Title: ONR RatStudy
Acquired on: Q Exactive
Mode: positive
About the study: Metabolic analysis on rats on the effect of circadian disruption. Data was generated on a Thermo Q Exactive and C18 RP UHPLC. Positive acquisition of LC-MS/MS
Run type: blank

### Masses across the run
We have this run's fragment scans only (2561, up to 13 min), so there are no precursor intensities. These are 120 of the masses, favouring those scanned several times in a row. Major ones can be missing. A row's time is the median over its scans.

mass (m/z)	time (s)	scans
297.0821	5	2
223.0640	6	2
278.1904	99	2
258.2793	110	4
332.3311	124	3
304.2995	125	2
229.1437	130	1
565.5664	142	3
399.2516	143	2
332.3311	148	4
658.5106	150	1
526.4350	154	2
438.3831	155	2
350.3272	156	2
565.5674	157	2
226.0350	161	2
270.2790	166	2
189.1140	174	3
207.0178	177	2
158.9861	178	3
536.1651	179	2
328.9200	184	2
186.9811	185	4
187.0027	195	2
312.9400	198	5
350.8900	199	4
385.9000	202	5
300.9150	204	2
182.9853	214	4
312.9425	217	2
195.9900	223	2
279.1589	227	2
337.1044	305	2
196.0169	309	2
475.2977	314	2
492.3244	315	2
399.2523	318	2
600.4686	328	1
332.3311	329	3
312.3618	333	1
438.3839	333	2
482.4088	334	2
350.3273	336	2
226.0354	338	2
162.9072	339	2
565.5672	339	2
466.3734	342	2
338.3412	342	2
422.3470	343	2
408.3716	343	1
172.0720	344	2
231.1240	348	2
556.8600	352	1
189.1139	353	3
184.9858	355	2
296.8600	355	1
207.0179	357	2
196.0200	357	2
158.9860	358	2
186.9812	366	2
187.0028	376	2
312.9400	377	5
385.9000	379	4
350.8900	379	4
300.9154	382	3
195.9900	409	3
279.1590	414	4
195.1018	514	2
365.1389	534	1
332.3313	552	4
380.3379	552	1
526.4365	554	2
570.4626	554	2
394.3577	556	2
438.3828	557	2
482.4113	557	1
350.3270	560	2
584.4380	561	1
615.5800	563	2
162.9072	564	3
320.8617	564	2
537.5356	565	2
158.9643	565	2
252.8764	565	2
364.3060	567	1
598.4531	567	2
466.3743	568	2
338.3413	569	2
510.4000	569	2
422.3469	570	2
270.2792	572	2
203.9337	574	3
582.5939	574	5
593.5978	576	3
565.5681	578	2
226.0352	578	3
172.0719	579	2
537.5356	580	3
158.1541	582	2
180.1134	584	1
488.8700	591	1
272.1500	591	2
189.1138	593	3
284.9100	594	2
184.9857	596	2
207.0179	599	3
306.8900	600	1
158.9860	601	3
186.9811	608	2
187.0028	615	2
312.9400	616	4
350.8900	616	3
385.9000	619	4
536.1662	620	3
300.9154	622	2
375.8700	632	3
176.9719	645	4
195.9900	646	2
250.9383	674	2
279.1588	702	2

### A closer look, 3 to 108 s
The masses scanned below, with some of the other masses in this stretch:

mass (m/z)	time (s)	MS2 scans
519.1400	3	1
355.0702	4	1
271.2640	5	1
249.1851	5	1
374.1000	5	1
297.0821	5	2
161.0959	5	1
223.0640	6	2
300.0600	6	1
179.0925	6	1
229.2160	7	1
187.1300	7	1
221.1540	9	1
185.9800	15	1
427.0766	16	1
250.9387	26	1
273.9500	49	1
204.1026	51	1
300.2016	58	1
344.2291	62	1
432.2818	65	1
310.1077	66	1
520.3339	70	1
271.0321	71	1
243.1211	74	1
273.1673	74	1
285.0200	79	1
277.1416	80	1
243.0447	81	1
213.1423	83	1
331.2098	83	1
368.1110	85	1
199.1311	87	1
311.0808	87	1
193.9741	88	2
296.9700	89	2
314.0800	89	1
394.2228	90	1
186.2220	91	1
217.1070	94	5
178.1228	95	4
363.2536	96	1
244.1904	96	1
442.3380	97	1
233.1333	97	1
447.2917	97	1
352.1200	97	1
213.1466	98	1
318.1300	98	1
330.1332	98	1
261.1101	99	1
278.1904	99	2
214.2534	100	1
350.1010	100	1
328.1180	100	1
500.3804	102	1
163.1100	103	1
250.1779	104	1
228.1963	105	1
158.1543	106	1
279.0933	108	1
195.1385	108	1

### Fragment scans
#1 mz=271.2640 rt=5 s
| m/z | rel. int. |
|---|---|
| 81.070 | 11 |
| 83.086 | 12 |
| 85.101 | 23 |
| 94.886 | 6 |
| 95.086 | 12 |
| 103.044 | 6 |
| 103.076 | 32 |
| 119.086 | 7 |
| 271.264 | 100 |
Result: Ion C17H35O2+, likely [M+H]+ of C17H34O2; structure open. Estimated probability 0.91. Likely class: Fatty Acyls.
Peak assignments: 81.070 C6H9+; 83.086 C6H11+; 85.101 C6H13+; 95.086 C7H11+; 103.076 C5H11O2+; 271.264 precursor

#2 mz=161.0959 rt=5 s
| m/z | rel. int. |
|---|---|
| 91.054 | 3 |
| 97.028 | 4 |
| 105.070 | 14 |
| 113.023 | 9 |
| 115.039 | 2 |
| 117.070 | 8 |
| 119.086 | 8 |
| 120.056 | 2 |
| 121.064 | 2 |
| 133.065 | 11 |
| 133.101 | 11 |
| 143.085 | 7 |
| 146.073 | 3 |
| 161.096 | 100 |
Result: Ion formula C11H13O+; adduct and structure open. Estimated probability 0.99.
Peak assignments: 91.054 C7H7+ loss of C4H6O; 105.070 C8H9+ loss of C3H4O; 117.070 C9H9+ loss of C2H4O; 119.086 C9H11+ loss of C2H2O; 121.064 C8H9O+ loss of C3H4; 133.065 C9H9O+ loss of C2H4; 133.101 C10H13+ loss of CO; 143.085 C11H11+ loss of H2O; 146.073 C10H10O+•; 161.096 precursor

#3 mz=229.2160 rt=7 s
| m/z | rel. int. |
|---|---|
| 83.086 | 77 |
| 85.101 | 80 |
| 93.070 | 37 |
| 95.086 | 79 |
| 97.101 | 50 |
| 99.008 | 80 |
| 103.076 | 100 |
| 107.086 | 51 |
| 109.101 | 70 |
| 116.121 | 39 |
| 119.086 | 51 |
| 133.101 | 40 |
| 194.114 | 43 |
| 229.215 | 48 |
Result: Ion formula C14H29O2+; adduct and structure open. Estimated probability 0.97.
Peak assignments: 83.086 C6H11+; 85.101 C6H13+; 93.070 C7H9+; 95.086 C7H11+; 97.101 C7H13+; 103.076 C5H11O2+; 107.086 C8H11+; 109.101 C8H13+; 229.215 precursor

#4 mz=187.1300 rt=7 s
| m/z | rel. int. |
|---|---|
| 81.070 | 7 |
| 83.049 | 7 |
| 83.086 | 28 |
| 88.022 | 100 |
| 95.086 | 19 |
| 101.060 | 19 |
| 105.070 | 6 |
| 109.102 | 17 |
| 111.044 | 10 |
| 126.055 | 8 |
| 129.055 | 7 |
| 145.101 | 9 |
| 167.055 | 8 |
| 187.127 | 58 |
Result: No annotation.

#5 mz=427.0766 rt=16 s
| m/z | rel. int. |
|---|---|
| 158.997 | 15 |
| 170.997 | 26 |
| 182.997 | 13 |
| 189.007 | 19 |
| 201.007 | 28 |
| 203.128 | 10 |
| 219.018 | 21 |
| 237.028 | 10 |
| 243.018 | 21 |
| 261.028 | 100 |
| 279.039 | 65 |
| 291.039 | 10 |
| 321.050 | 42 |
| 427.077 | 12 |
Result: Formula candidates: C11H25O13P2+, score 0.11.

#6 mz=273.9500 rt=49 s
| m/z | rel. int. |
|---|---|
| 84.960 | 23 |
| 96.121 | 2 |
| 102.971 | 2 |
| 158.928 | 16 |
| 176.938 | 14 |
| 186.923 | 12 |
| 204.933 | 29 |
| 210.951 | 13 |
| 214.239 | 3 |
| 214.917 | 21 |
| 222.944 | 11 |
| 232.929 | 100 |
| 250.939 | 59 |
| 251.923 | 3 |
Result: Likely inorganic or metal-containing ion. Estimated probability 0.80.

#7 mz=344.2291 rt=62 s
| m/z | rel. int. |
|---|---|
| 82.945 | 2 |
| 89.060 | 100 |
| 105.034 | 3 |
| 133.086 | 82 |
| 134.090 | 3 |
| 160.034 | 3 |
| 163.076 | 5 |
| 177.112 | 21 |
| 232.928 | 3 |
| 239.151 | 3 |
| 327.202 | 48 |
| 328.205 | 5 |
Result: [M+NH4]+ of C14H30O8: heptaethylene glycol, OCCOCCOCCOCCOCCOCCOCCO, or an isomer much like it. Estimated probability 0.98. Likely class: Organooxygen compounds.
Peak assignments: 89.060 C4H9O2+; 133.086 C6H13O3+; 163.076 C10H11O2+; 177.112 C8H17O4+; 327.202 C14H31O8+ loss of NH3
Candidates for C14H30O8 [M+NH4]+, with the chance of each: heptaethylene glycol, OCCOCCOCCOCCOCCOCCOCCO 0.48; none of these 0.52

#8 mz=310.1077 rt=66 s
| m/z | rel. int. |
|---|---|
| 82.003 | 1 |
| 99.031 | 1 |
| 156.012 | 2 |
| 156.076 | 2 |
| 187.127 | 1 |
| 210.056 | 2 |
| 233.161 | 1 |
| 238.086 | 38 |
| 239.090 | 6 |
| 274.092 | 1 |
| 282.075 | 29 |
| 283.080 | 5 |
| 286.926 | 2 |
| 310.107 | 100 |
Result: Ion C18H16NO4+, likely [M+H]+ of C18H15NO4; structure open. Estimated probability 0.79.
Peak assignments: 210.056 C13H8NO2+; 238.086 C15H12NO2+ loss of C3H4O2; 282.075 C16H12NO4+ loss of C2H4; 310.107 precursor
Candidates for C18H15NO4 [M+H]+, with the chance of each: ethyl 4-(1,3-dioxo-4H-isoquinolin-2-yl)benzoate, CCOC(=O)c1ccc(N2C(=O)Cc3ccccc3C2=O)cc1 0.12; none of these 0.88

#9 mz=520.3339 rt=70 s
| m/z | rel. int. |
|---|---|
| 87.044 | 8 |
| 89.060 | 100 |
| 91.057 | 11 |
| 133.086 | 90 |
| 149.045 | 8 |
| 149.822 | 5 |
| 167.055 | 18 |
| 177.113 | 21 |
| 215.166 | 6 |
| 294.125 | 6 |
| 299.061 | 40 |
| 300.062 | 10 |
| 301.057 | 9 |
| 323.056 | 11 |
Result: [M+NH4]+ of C22H46O12; best candidate, uncertain: undecaethylene glycol, OCCOCCOCCOCCOCCOCCOCCOCCOCCOCCOCCO. Estimated probability 0.66. Likely class: Organooxygen compounds.
Peak assignments: 87.044 C4H7O2+; 89.060 C4H9O2+; 133.086 C6H13O3+; 149.045 C5H9O5+; 167.055 C5H11O6+; 177.113 C8H17O4+
Candidates for C22H46O12 [M+NH4]+, with the chance of each: undecaethylene glycol, OCCOCCOCCOCCOCCOCCOCCOCCOCCOCCOCCO 0.66; none of these 0.34

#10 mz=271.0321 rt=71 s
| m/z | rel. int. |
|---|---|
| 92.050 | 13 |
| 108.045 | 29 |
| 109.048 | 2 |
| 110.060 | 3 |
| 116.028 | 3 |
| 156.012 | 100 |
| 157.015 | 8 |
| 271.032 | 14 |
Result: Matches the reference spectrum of sulfamethizole. Formula C9H10N4O2S2, ion [M+H]+, structure Cc1nnc(NS(=O)(=O)c2ccc(N)cc2)s1. Class: Benzenoids / Benzene and substituted derivatives.
Peak assignments: 92.050 C6H6N+ from *c1ccc(N)cc1; 108.045 C6H6NO+; 116.028 C3H6N3S+; 156.012 C6H6NO2S+ from *S(=O)(=O)c1ccc(N)cc1; 271.032 precursor

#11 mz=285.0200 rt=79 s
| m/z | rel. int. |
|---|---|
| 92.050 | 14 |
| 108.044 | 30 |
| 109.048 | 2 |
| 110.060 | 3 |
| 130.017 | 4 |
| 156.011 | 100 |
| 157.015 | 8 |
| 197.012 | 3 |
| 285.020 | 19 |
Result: Neutral formula C10H9ClN4O2S ([M+H]+); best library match Sulfachloropyridazine, SMILES Nc1ccc(S(=O)(=O)Nc2ccc(Cl)nn2)cc1. The spectrum does not separate it from Sulfaclozine (Nc1ccc(S(=O)(=O)Nc2cncc(Cl)n2)cc1). Class: Benzenoids / Benzene and substituted derivatives.
Peak assignments: 92.050 C6H6N+; 108.044 C6H6NO+; 110.060 C6H8NO+; 130.017 C4H5ClN3+; 156.011 C6H6NO2S+; 285.020 precursor

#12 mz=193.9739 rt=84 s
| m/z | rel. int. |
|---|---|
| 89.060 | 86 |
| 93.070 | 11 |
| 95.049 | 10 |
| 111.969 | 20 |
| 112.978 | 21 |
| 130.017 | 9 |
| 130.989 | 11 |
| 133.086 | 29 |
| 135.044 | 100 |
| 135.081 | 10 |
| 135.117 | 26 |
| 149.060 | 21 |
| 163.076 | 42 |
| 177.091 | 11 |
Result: Not annotated.

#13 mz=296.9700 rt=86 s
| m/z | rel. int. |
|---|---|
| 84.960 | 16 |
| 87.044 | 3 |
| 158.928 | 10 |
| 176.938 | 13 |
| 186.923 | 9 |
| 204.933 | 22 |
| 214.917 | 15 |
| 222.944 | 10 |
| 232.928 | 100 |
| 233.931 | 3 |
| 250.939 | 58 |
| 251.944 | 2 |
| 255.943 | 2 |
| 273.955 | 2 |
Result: Likely inorganic or metal-containing ion. Estimated probability 0.80.

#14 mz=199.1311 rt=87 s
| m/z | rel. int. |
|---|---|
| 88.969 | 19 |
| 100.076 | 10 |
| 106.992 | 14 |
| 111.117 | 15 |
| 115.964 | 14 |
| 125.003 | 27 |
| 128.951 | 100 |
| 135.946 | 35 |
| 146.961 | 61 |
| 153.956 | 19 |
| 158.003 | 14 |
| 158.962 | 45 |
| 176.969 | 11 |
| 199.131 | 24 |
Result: Unassigned.

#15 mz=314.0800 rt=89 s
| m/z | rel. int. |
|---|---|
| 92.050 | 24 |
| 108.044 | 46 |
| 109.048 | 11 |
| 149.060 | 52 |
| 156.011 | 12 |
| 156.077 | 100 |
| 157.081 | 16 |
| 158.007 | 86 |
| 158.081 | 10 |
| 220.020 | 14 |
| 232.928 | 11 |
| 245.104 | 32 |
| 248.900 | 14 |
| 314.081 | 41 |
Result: Formula candidates: C12H16N3O5S+, score 0.09.

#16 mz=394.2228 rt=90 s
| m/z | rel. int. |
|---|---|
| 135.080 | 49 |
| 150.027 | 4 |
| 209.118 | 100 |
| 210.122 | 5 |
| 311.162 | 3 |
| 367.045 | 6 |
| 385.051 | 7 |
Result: Likely Bisphenol A bis(2,3-dihydroxypropyl) ether, CC(C)(c1ccc(OCC(O)CO)cc1)c1ccc(OCC(O)CO)cc1 (C21H28O6, [M+NH4]+). Estimated probability 0.90. Likely class: Benzene and substituted derivatives.
Peak assignments: 135.080 C9H11O+; 209.118 C12H17O3+ from *C(C)(C)c1ccc(OCC(O)CO)cc1
Candidates for C21H28O6 [M+NH4]+, with the chance of each: Bisphenol A bis(2,3-dihydroxypropyl) ether, CC(C)(c1ccc(OCC(O)CO)cc1)c1ccc(OCC(O)CO)cc1 0.90; none of these 0.10

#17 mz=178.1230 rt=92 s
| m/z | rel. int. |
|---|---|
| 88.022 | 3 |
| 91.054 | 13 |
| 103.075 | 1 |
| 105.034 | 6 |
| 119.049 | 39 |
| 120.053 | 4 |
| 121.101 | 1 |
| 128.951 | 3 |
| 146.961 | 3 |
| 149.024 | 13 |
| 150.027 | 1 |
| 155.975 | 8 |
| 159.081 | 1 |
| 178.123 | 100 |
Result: Ion formula C11H16NO+; adduct and structure open. Estimated probability 0.99.
Peak assignments: 91.054 C7H7+ loss of C4H9NO; 105.034 C7H5O+ loss of C4H11N; 119.049 C8H7O+ loss of C3H9N; 178.123 precursor

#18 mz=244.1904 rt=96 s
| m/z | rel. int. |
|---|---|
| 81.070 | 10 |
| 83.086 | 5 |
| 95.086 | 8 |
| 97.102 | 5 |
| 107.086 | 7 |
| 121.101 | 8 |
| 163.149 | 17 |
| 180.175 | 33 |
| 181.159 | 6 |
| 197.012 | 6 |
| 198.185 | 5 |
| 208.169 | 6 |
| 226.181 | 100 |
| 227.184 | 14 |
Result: Ion C13H26NO3+, likely [M+H]+ of C13H25NO3; structure open. Estimated probability 0.97. Likely class: Fatty Acyls.
Peak assignments: 81.070 C6H9+; 83.086 C6H11+; 95.086 C7H11+; 97.102 C7H13+; 107.086 C8H11+; 121.101 C9H13+; 163.149 C12H19+; 180.175 C12H22N+ loss of CH2O2 + H2O; 181.159 C12H21O+ loss of CH5NO2; 198.185 C12H24NO+ loss of CH2O2; 208.169 C13H22NO+ loss of 2 H2O; 226.181 C13H24NO2+ loss of H2O
Candidates for C13H25NO3 [M+H]+, with the chance of each: 13-amino-13-oxotridecanoic acid, NC(=O)CCCCCCCCCCCC(=O)O (in silico) 0.21; none of these 0.79

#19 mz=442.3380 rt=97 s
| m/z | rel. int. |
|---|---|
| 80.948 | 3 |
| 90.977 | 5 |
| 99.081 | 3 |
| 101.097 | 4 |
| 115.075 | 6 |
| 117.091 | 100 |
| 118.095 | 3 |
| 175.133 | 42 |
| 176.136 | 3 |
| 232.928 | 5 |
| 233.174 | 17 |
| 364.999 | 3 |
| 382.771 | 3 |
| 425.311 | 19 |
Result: Likely PPG (7), CC(O)COC(C)COC(C)COC(C)COC(C)COC(C)COC(C)CO (C21H44O8, [M+NH4]+). Estimated probability 0.75. Likely class: Organooxygen compounds.
Peak assignments: 115.075 C6H11O2+; 117.091 C6H13O2+; 175.133 C9H19O3+; 233.174 C12H25O4+; 425.311 C21H45O8+ loss of NH3
Candidates for C21H44O8 [M+NH4]+, with the chance of each: PPG (7), CC(O)COC(C)COC(C)COC(C)COC(C)COC(C)COC(C)CO 0.75; CC(O)COCC(C)OCC(C)OCC(C)OCC(C)OCC(C)OCC(C)O 0.04; none of these 0.21

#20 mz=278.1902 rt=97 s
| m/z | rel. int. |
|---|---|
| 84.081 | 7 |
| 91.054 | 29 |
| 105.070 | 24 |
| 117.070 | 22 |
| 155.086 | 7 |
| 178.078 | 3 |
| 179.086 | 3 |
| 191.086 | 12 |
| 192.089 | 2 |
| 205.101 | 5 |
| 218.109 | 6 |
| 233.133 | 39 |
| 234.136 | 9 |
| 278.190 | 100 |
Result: Level 2: Amitriptyline | C20H23N | [M+H]+ | CN(C)CCC=C1c2ccccc2CCc2ccccc21. Class: Dibenzocycloheptenes.
Peak assignments: 84.081 C5H10N+; 91.054 C7H7+ benzyl/tropylium; 105.070 C8H9+; 117.070 C9H9+; 155.086 C12H11+; 179.086 C14H11+ loss of C6H13N; 191.086 C15H11+ loss of C5H13N; 205.101 C16H13+ from *C=C1c2ccccc2CCc2ccccc21; 218.109 C17H14+•; 233.133 C18H17+ loss of C2H7N; 278.190 precursor

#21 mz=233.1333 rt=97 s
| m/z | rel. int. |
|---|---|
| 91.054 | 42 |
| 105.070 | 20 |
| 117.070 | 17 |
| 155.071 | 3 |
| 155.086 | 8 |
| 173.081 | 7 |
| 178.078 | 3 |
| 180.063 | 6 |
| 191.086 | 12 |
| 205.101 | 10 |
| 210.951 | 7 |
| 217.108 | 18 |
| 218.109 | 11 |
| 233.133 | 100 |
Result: Ion formula C18H17+; adduct and structure open. Estimated probability 1.00.
Peak assignments: 91.054 C7H7+; 105.070 C8H9+; 117.070 C9H9+; 155.086 C12H11+ loss of C6H6; 191.086 C15H11+ loss of C3H6; 205.101 C16H13+ loss of C2H4; 218.109 C17H14+•; 233.133 precursor
Candidates, with the chance of each: C=CC=C1c2ccccc2CCc2ccccc21 as [M+H]+ 0.11; OCCC=C1c2ccccc2CCc2ccccc21 as [M+H-H2O]+ 0.03; none of these 0.86

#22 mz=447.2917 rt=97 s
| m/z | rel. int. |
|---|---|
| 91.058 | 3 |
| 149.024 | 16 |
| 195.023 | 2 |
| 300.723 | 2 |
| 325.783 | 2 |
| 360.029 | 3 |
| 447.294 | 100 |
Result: Appears at about the same time as scan 19, and the two masses fit one molecule, C21H44O8, as [M+NH4]+ there and [M+Na]+ here. The ion is then C21H44NaO8+.

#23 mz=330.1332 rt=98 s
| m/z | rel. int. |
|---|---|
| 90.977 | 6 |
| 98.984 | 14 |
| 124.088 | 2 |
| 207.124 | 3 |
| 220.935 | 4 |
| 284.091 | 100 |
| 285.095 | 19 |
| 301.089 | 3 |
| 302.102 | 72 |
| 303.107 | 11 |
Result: Ion C18H20NO5+, likely [M+H]+ of C18H19NO5; structure open. Estimated probability 0.97.
Peak assignments: 284.091 C16H14NO4+ loss of C2H6O; 302.102 C16H16NO5+ loss of C2H4

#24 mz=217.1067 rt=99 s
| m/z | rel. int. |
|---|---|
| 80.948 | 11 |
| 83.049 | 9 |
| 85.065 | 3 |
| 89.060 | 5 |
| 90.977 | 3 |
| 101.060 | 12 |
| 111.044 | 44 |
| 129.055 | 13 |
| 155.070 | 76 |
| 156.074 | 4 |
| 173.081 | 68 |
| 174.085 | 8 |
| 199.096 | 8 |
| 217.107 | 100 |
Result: Ion formula C10H17O5+; adduct and structure open. Estimated probability 0.99.
Peak assignments: 83.049 C5H7O+; 85.065 C5H9O+; 89.060 C4H9O2+; 101.060 C5H9O2+; 111.044 C6H7O2+; 129.055 C6H9O3+ loss of C4H8O2; 155.070 C8H11O3+ loss of C2H6O2; 173.081 C8H13O4+ loss of C2H4O; 199.096 C10H15O4+ loss of H2O; 217.107 precursor

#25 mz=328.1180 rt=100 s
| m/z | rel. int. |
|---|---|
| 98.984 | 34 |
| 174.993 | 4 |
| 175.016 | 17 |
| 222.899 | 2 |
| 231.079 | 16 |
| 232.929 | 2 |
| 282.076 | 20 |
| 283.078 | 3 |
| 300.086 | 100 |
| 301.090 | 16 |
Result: Mass differences fit C2H4 to 300.086, C2H6O to 282.076.

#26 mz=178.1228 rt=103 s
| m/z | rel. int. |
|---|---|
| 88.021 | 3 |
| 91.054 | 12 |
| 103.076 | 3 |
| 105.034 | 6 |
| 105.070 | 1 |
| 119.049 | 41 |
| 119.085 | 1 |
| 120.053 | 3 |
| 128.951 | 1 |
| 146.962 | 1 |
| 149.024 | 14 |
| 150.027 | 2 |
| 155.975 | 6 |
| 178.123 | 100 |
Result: Ion formula C11H16NO+; adduct and structure open. Estimated probability 1.00.
Peak assignments: 91.054 C7H7+ loss of C4H9NO; 105.034 C7H5O+ loss of C4H11N; 119.049 C8H7O+ loss of C3H9N; 178.123 precursor

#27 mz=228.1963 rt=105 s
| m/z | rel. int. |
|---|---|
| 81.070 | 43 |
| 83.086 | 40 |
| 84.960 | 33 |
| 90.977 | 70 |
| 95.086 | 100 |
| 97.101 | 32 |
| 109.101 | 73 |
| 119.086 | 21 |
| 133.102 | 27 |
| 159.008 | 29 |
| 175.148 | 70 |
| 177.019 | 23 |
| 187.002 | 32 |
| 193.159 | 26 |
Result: Ion formula probably C13H26NO2+. Estimated probability 0.78.
Peak assignments: 81.070 C6H9+; 83.086 C6H11+; 95.086 C7H11+; 97.101 C7H13+; 109.101 C8H13+; 119.086 C9H11+; 133.102 C10H13+; 175.148 C13H19+ loss of 2 H2O + NH3; 193.159 C13H21O+ loss of H2O + NH3

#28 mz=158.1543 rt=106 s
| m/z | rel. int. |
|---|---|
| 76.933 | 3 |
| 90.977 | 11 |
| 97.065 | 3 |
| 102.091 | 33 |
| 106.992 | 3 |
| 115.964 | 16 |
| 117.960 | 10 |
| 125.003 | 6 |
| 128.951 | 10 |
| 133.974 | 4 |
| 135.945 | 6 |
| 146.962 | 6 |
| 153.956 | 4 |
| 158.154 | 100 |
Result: Ion C9H20NO+, likely [M+H]+ of C9H19NO; structure open.

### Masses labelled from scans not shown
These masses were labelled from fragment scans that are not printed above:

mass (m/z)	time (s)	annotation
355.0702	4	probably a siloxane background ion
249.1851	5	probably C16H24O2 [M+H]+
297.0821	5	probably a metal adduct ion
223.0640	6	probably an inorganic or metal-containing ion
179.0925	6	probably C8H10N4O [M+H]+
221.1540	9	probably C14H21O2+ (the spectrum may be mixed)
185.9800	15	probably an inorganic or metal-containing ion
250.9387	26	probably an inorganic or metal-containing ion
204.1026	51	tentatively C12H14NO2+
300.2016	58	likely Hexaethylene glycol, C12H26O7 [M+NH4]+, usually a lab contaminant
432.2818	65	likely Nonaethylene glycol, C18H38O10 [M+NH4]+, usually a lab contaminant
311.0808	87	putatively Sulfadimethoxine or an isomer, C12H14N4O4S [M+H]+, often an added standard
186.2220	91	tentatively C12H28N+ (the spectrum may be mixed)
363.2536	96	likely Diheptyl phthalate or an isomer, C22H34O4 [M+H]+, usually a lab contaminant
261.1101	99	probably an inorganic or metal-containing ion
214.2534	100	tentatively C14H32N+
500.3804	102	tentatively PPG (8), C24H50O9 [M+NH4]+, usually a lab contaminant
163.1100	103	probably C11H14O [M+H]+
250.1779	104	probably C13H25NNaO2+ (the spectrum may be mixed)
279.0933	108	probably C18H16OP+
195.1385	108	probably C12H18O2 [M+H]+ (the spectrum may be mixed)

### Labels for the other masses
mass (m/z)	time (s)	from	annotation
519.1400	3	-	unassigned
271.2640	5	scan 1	probably C17H34O2 [M+H]+
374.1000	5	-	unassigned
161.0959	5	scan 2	C11H13O+
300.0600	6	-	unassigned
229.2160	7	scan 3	C14H29O2+
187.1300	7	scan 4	unassigned
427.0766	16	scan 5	unassigned
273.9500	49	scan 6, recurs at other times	probably an inorganic or metal-containing ion (perhaps background, or a peak's tail)
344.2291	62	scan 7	heptaethylene glycol or an isomer, C14H30O8 [M+NH4]+, usually a lab contaminant
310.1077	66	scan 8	probably C18H15NO4 [M+H]+
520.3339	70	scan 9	tentatively undecaethylene glycol, C22H46O12 [M+NH4]+, usually a lab contaminant
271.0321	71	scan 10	putatively sulfamethizole, C9H10N4O2S2 [M+H]+, often an added standard
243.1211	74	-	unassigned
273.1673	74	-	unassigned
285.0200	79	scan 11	putatively Sulfachloropyridazine or an isomer, C10H9ClN4O2S [M+H]+, often an added standard
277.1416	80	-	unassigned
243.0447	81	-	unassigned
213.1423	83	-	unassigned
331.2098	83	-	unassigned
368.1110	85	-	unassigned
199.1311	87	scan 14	unassigned
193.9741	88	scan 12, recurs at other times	unassigned (perhaps background, or a peak's tail)
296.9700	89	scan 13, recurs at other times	probably an inorganic or metal-containing ion (perhaps background, or a peak's tail)
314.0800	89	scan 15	unassigned
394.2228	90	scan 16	likely Bisphenol A bis(2,3-dihydroxypropyl) ether, C21H28O6 [M+NH4]+, usually a lab contaminant
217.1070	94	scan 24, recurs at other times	C10H17O5+ (perhaps background, or a peak's tail)
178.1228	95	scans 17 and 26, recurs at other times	C11H16NO+ (perhaps background, or a peak's tail)
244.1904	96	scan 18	probably C13H25NO3 [M+H]+
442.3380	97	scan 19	likely PPG (7), C21H44O8 [M+NH4]+, usually a lab contaminant
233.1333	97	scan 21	C18H17+
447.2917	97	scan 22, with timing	probably [M+Na]+ of the molecule that gives 442.3380 (likely PPG (7)), usually a lab contaminant
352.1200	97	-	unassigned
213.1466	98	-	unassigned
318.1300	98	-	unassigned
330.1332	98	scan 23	probably C18H19NO5 [M+H]+
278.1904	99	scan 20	putatively Amitriptyline, C20H23N [M+H]+
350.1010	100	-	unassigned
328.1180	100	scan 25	unassigned
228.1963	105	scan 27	tentatively C13H26NO2+
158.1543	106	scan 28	probably C9H19NO [M+H]+

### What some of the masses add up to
- At 97 s, 2 masses probably come from one molecule, likely PPG (7) (C21H44O8), usually a lab contaminant: 442.3380 [M+NH4]+ and 447.2917 [M+Na]+.